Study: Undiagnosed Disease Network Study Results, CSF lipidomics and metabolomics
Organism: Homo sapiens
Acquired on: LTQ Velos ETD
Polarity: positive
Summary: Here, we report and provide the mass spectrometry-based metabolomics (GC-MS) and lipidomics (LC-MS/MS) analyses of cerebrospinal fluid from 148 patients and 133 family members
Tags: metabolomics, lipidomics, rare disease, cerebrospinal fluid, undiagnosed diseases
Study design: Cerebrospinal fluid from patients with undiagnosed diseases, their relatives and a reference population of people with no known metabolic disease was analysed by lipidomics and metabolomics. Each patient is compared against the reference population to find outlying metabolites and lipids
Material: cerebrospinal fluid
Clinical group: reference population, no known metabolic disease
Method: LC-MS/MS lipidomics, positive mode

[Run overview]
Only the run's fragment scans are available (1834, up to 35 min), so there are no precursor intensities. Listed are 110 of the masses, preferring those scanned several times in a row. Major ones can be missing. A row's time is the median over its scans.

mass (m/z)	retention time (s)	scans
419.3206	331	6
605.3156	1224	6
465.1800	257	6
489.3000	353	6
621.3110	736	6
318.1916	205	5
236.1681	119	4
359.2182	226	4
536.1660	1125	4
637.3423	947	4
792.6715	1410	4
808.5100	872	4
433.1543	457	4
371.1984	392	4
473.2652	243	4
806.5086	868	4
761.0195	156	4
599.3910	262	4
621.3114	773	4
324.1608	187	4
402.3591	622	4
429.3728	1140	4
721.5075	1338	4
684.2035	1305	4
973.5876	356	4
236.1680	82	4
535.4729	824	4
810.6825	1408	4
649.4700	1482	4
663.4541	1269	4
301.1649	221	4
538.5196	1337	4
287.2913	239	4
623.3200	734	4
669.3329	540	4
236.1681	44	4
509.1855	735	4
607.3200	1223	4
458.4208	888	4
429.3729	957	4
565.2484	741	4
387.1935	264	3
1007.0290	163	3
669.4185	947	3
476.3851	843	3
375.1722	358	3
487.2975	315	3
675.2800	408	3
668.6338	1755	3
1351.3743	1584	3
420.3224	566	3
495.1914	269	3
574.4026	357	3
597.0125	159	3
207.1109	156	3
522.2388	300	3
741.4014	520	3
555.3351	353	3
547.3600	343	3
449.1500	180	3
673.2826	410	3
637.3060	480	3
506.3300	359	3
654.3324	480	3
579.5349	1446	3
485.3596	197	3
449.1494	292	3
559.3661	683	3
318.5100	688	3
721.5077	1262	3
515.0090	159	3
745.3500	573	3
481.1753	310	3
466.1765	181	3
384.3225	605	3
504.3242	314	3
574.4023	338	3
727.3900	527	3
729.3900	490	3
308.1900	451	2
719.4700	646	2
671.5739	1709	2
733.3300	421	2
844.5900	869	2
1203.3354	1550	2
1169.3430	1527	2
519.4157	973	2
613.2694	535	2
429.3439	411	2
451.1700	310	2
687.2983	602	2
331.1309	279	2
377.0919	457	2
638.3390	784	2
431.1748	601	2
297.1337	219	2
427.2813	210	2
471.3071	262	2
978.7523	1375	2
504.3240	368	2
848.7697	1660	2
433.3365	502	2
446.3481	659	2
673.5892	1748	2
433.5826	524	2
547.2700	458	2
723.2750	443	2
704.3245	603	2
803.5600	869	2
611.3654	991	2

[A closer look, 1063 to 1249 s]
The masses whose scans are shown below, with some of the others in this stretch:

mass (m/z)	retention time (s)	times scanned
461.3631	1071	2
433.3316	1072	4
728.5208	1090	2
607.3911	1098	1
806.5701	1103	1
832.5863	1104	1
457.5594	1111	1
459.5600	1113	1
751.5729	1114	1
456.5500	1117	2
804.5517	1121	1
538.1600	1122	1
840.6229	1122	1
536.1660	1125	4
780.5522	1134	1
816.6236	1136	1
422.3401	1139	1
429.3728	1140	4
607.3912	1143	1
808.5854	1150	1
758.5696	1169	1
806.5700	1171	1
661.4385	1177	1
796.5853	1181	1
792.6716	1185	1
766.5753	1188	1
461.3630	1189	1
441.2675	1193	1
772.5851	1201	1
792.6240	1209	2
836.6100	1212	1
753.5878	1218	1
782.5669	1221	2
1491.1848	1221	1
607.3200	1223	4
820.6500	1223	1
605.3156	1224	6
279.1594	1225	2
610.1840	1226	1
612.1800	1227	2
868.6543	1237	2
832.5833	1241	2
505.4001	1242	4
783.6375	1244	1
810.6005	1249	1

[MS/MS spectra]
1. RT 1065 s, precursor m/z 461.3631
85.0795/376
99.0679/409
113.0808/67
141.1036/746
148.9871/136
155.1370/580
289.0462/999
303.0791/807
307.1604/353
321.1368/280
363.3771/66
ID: The ion is C29H49O4+. This scan alone may not settle the call. Some main peaks are unassigned, so the spectrum may be mixed.

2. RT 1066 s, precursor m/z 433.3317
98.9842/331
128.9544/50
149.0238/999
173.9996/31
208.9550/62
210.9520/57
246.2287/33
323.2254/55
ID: Best ion formula, uncertain: C27H45O4+. (p = 0.58).
Ranked candidates for C27H44O4 [M+H]+: 2-O-decyl 1-O-nonyl benzene-1,2-dicarboxylate, CCCCCCCCCCOC(=O)c1ccccc1C(=O)OCCCCCCCCC, p=0.16 | not listed, p=0.84
Peak formulas, by exact mass: 149.0238 C8H5O3+

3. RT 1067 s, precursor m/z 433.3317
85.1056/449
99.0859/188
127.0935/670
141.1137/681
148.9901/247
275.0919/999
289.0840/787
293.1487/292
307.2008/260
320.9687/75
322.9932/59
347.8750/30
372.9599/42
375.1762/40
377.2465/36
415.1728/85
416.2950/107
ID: Best ion formula, uncertain: C27H45O4+. This scan alone may not settle the call. Some main peaks are unassigned, so the spectrum may be mixed.

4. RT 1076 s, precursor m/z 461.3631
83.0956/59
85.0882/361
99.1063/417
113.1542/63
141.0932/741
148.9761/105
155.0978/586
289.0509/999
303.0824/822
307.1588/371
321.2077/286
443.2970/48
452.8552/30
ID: The ion is C29H49O4+. This scan alone may not settle the call. Some main peaks are unassigned, so the spectrum may be mixed.

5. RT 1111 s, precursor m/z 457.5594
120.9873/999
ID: Reads as inorganic or metal-containing ion. (p = 0.65)

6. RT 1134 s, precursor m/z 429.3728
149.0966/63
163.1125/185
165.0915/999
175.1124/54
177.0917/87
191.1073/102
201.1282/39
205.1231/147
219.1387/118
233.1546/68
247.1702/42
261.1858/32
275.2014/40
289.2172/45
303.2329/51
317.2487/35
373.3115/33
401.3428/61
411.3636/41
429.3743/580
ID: The ion is C29H49O2+. (p = 0.99). Likely class: Prenol lipids.
Peak formulas, by exact mass: 149.0966 C10H13O+ | 163.1125 C11H15O+ | 165.0915 C10H13O2+ | 175.1124 C12H15O+ | 177.0917 C11H13O2+ | 191.1073 C12H15O2+ | 205.1231 C13H17O2+ | 219.1387 C14H19O2+ | 233.1546 C15H21O2+ | 247.1702 C16H23O2+ | 275.2014 C18H27O2+ | 289.2172 C19H29O2+ | 303.2329 C20H31O2+ | 401.3428 C27H45O2+ (C2H4 lost) | 411.3636 C29H47O+ (H2O lost) | 429.3743 C29H49O2+ (precursor)

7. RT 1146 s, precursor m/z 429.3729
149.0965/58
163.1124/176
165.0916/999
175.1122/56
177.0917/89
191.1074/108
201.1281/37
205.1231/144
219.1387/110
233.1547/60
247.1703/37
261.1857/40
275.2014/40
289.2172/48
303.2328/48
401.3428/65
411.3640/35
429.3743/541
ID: The ion is C29H49O2+. (p = 0.99). Likely class: Prenol lipids.
Peak formulas, by exact mass: 149.0965 C10H13O+ | 163.1124 C11H15O+ | 165.0916 C10H13O2+ | 175.1122 C12H15O+ | 177.0917 C11H13O2+ | 191.1074 C12H15O2+ | 205.1231 C13H17O2+ | 219.1387 C14H19O2+ | 233.1547 C15H21O2+ | 275.2014 C18H27O2+ | 289.2172 C19H29O2+ | 303.2328 C20H31O2+ | 401.3428 C27H45O2+ (C2H4 lost) | 429.3743 C29H49O2+ (precursor)

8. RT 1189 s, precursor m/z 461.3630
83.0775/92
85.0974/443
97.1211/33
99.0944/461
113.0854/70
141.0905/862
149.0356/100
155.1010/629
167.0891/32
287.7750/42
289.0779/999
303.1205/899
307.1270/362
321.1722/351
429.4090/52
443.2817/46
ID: The ion is C29H49O4+. This scan alone may not settle the call. Some main peaks are unassigned, so the spectrum may be mixed.

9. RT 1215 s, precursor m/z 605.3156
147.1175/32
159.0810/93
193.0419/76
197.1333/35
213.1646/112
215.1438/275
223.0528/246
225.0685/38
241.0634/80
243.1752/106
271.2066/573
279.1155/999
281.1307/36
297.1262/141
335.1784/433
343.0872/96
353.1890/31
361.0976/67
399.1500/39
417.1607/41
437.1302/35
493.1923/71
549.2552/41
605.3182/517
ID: [M+H]+ of Bis (2,4-di-tert-butylphenyl) pentaerythritol diphosphite (C33H50O6P2); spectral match. CC(C)(C)c1ccc(OP2OCC3(CO2)COP(Oc2ccc(C(C)(C)C)cc2C(C)(C)C)OC3)c(C(C)(C)C)c1.
Peak formulas, by exact mass: 159.0810 C11H11O+ | 213.1646 C16H21+ | 215.1438 C15H19O+ | 223.0528 C11H12O3P+ | 243.1752 C17H23O+ | 271.2066 C19H27O+ | 279.1155 C15H20O3P+ | 335.1784 C19H28O3P+ | 605.3182 C33H51O6P2+ (precursor)

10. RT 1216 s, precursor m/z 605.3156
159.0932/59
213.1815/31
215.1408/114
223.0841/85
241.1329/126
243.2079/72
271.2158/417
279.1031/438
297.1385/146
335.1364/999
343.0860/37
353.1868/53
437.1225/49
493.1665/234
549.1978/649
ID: The ion is C33H51O6P2+. This scan alone may not settle the call. Some main peaks are unassigned, so the spectrum may be mixed.

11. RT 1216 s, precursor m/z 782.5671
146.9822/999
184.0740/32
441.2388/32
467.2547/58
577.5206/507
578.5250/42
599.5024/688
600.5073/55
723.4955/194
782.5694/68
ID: Lipid PC 34:1 (C42H82NO8P, [M+Na]+); chains and positions are not fixed. (p = 0.97).
Peak formulas, by exact mass: 146.9822 C2H5NaO4P+ | 467.2547 C23H41NaO6P+ | 577.5206 C37H69O4+ | 723.4955 C39H73NaO8P+ (C3H9N lost) | 782.5694 C42H82NNaO8P+ (precursor)

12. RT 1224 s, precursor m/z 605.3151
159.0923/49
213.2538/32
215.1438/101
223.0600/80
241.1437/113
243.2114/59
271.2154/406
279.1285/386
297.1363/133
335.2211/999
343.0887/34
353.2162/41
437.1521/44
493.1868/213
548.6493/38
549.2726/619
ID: The ion is C33H51O6P2+. This scan alone may not settle the call.

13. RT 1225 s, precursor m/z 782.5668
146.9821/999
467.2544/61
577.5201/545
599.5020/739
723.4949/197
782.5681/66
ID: The ion is C42H82NNaO8P+. (p = 0.97). Likely class: Glycerophospholipids.
Peak formulas, by exact mass: 146.9821 C2H5NaO4P+ | 467.2544 C23H41NaO6P+ | 723.4949 C39H73NaO8P+ (C3H9N lost) | 782.5681 C42H82NNaO8P+ (precursor)

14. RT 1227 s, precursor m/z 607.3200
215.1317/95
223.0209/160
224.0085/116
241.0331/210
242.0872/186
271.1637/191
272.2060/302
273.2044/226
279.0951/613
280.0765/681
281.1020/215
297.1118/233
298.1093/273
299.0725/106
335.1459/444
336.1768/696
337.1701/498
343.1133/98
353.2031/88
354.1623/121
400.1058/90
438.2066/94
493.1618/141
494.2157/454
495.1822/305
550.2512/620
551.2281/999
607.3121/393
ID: Best ion formula, uncertain: C33H51O6P2+. What was isolated is the M+2 isotope of that ion.

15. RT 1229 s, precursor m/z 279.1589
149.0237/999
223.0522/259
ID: C16H23O4+; most likely C16H22O4 as [M+H]+. No structure assigned. (p = 0.99). Likely class: Benzene and substituted derivatives.
Peak formulas, by exact mass: 149.0237 C8H5O3+

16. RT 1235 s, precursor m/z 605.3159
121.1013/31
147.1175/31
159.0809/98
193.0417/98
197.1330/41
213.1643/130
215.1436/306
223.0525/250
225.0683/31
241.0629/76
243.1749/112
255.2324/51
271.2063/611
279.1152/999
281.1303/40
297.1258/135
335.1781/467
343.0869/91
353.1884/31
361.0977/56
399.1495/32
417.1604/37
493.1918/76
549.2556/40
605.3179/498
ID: Putatively Bis (2,4-di-tert-butylphenyl) pentaerythritol diphosphite (C33H50O6P2, [M+H]+): CC(C)(C)c1ccc(OP2OCC3(CO2)COP(Oc2ccc(C(C)(C)C)cc2C(C)(C)C)OC3)c(C(C)(C)C)c1.
Peak formulas, by exact mass: 159.0809 C11H11O+ | 213.1643 C16H21+ | 215.1436 C15H19O+ | 223.0525 C11H12O3P+ | 243.1749 C17H23O+ | 271.2063 C19H27O+ | 279.1152 C15H20O3P+ | 335.1781 C19H28O3P+ | 605.3179 C33H51O6P2+ (precursor)

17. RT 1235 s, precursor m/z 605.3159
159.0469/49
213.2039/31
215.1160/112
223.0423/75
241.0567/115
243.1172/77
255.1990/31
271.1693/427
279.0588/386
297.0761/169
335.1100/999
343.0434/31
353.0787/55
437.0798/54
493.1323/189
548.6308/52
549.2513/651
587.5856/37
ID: The ion is C33H51O6P2+. This scan alone may not settle the call.

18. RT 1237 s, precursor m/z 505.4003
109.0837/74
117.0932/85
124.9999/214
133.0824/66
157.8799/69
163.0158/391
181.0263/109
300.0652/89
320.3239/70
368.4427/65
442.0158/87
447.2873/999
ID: Best ion formula, uncertain: C30H53N2O4+. This scan alone may not settle the call. Some main peaks are unassigned, so the spectrum may be mixed.

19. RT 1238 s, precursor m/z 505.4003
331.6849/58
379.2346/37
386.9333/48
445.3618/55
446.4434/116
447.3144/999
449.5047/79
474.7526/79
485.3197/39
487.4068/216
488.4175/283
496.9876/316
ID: Best ion formula, uncertain: C30H53N2O4+. This scan alone may not settle the call. Some main peaks are unassigned, so the spectrum may be mixed.

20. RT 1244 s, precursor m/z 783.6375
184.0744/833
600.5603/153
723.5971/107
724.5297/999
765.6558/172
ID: Level 3: SM 40:3;O2 | C45H87N2O6P | [M+H]+.
Peak formulas, by exact mass: 184.0744 C5H15NO4P+ | 723.5971 C43H82NO5P+•

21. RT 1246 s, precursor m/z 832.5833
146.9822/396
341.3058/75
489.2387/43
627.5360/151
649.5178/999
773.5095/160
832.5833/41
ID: Tentatively the lipid PC 38:4 (C46H84NO8P, [M+Na]+). (p = 0.50).
Peak formulas, by exact mass: 146.9822 C2H5NaO4P+ | 341.3058 C21H41O3+ | 489.2387 C25H39NaO6P+ | 773.5095 C43H75NaO8P+ (C3H9N lost) | 832.5833 C46H84NNaO8P+ (precursor)

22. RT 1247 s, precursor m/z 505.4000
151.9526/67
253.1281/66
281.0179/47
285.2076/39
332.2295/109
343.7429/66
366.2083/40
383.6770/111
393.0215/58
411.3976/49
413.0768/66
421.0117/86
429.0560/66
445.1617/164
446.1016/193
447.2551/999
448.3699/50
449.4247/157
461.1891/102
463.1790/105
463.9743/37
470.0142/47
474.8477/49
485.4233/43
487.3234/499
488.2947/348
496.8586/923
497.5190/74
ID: Best ion formula, uncertain: C30H53N2O4+. This scan alone may not settle the call. Some main peaks are unassigned, so the spectrum may be mixed.

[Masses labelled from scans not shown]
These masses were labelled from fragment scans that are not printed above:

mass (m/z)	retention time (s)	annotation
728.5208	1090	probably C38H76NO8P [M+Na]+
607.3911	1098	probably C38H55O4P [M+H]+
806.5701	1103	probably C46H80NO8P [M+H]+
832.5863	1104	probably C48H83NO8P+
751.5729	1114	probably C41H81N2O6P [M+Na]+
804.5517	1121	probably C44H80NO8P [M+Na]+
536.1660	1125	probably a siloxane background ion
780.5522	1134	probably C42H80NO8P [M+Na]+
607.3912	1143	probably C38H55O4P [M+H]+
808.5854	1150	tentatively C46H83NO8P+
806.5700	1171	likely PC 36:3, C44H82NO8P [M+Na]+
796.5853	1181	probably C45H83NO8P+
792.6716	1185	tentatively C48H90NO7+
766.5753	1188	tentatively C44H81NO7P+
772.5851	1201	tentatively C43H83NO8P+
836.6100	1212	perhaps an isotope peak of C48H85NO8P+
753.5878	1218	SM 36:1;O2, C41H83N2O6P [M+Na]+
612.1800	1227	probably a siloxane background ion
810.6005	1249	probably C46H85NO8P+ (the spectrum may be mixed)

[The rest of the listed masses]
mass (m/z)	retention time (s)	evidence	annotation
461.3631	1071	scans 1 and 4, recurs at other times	probably C29H49O4+ (the spectrum may be mixed) (perhaps background, or a peak's tail)
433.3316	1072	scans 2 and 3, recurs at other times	tentatively C27H45O4+ (perhaps background, or a peak's tail)
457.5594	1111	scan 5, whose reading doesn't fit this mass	no label
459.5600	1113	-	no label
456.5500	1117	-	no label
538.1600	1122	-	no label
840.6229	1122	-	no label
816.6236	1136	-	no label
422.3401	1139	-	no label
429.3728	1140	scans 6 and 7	C29H49O2+
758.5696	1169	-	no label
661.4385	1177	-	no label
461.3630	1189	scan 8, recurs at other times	probably C29H49O4+ (the spectrum may be mixed) (perhaps background, or a peak's tail)
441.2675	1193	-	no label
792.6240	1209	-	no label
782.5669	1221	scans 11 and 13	PC 34:1, C42H82NO8P [M+Na]+
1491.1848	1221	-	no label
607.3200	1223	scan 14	perhaps an isotope peak of C33H51O6P2+
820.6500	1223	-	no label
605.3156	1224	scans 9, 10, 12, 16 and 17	putatively Bis (2,4-di-tert-butylphenyl) pentaerythritol diphosphite, C33H50O6P2 [M+H]+, usually a lab contaminant
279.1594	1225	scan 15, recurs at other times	probably C16H22O4 [M+H]+ (perhaps background, or a peak's tail)
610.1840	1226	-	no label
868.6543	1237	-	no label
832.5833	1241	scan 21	tentatively PC 38:4, C46H84NO8P [M+Na]+
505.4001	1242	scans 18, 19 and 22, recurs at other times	tentatively C30H53N2O4+ (the spectrum may be mixed) (perhaps background, or a peak's tail)
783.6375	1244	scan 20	SM 40:3;O2, C45H87N2O6P [M+H]+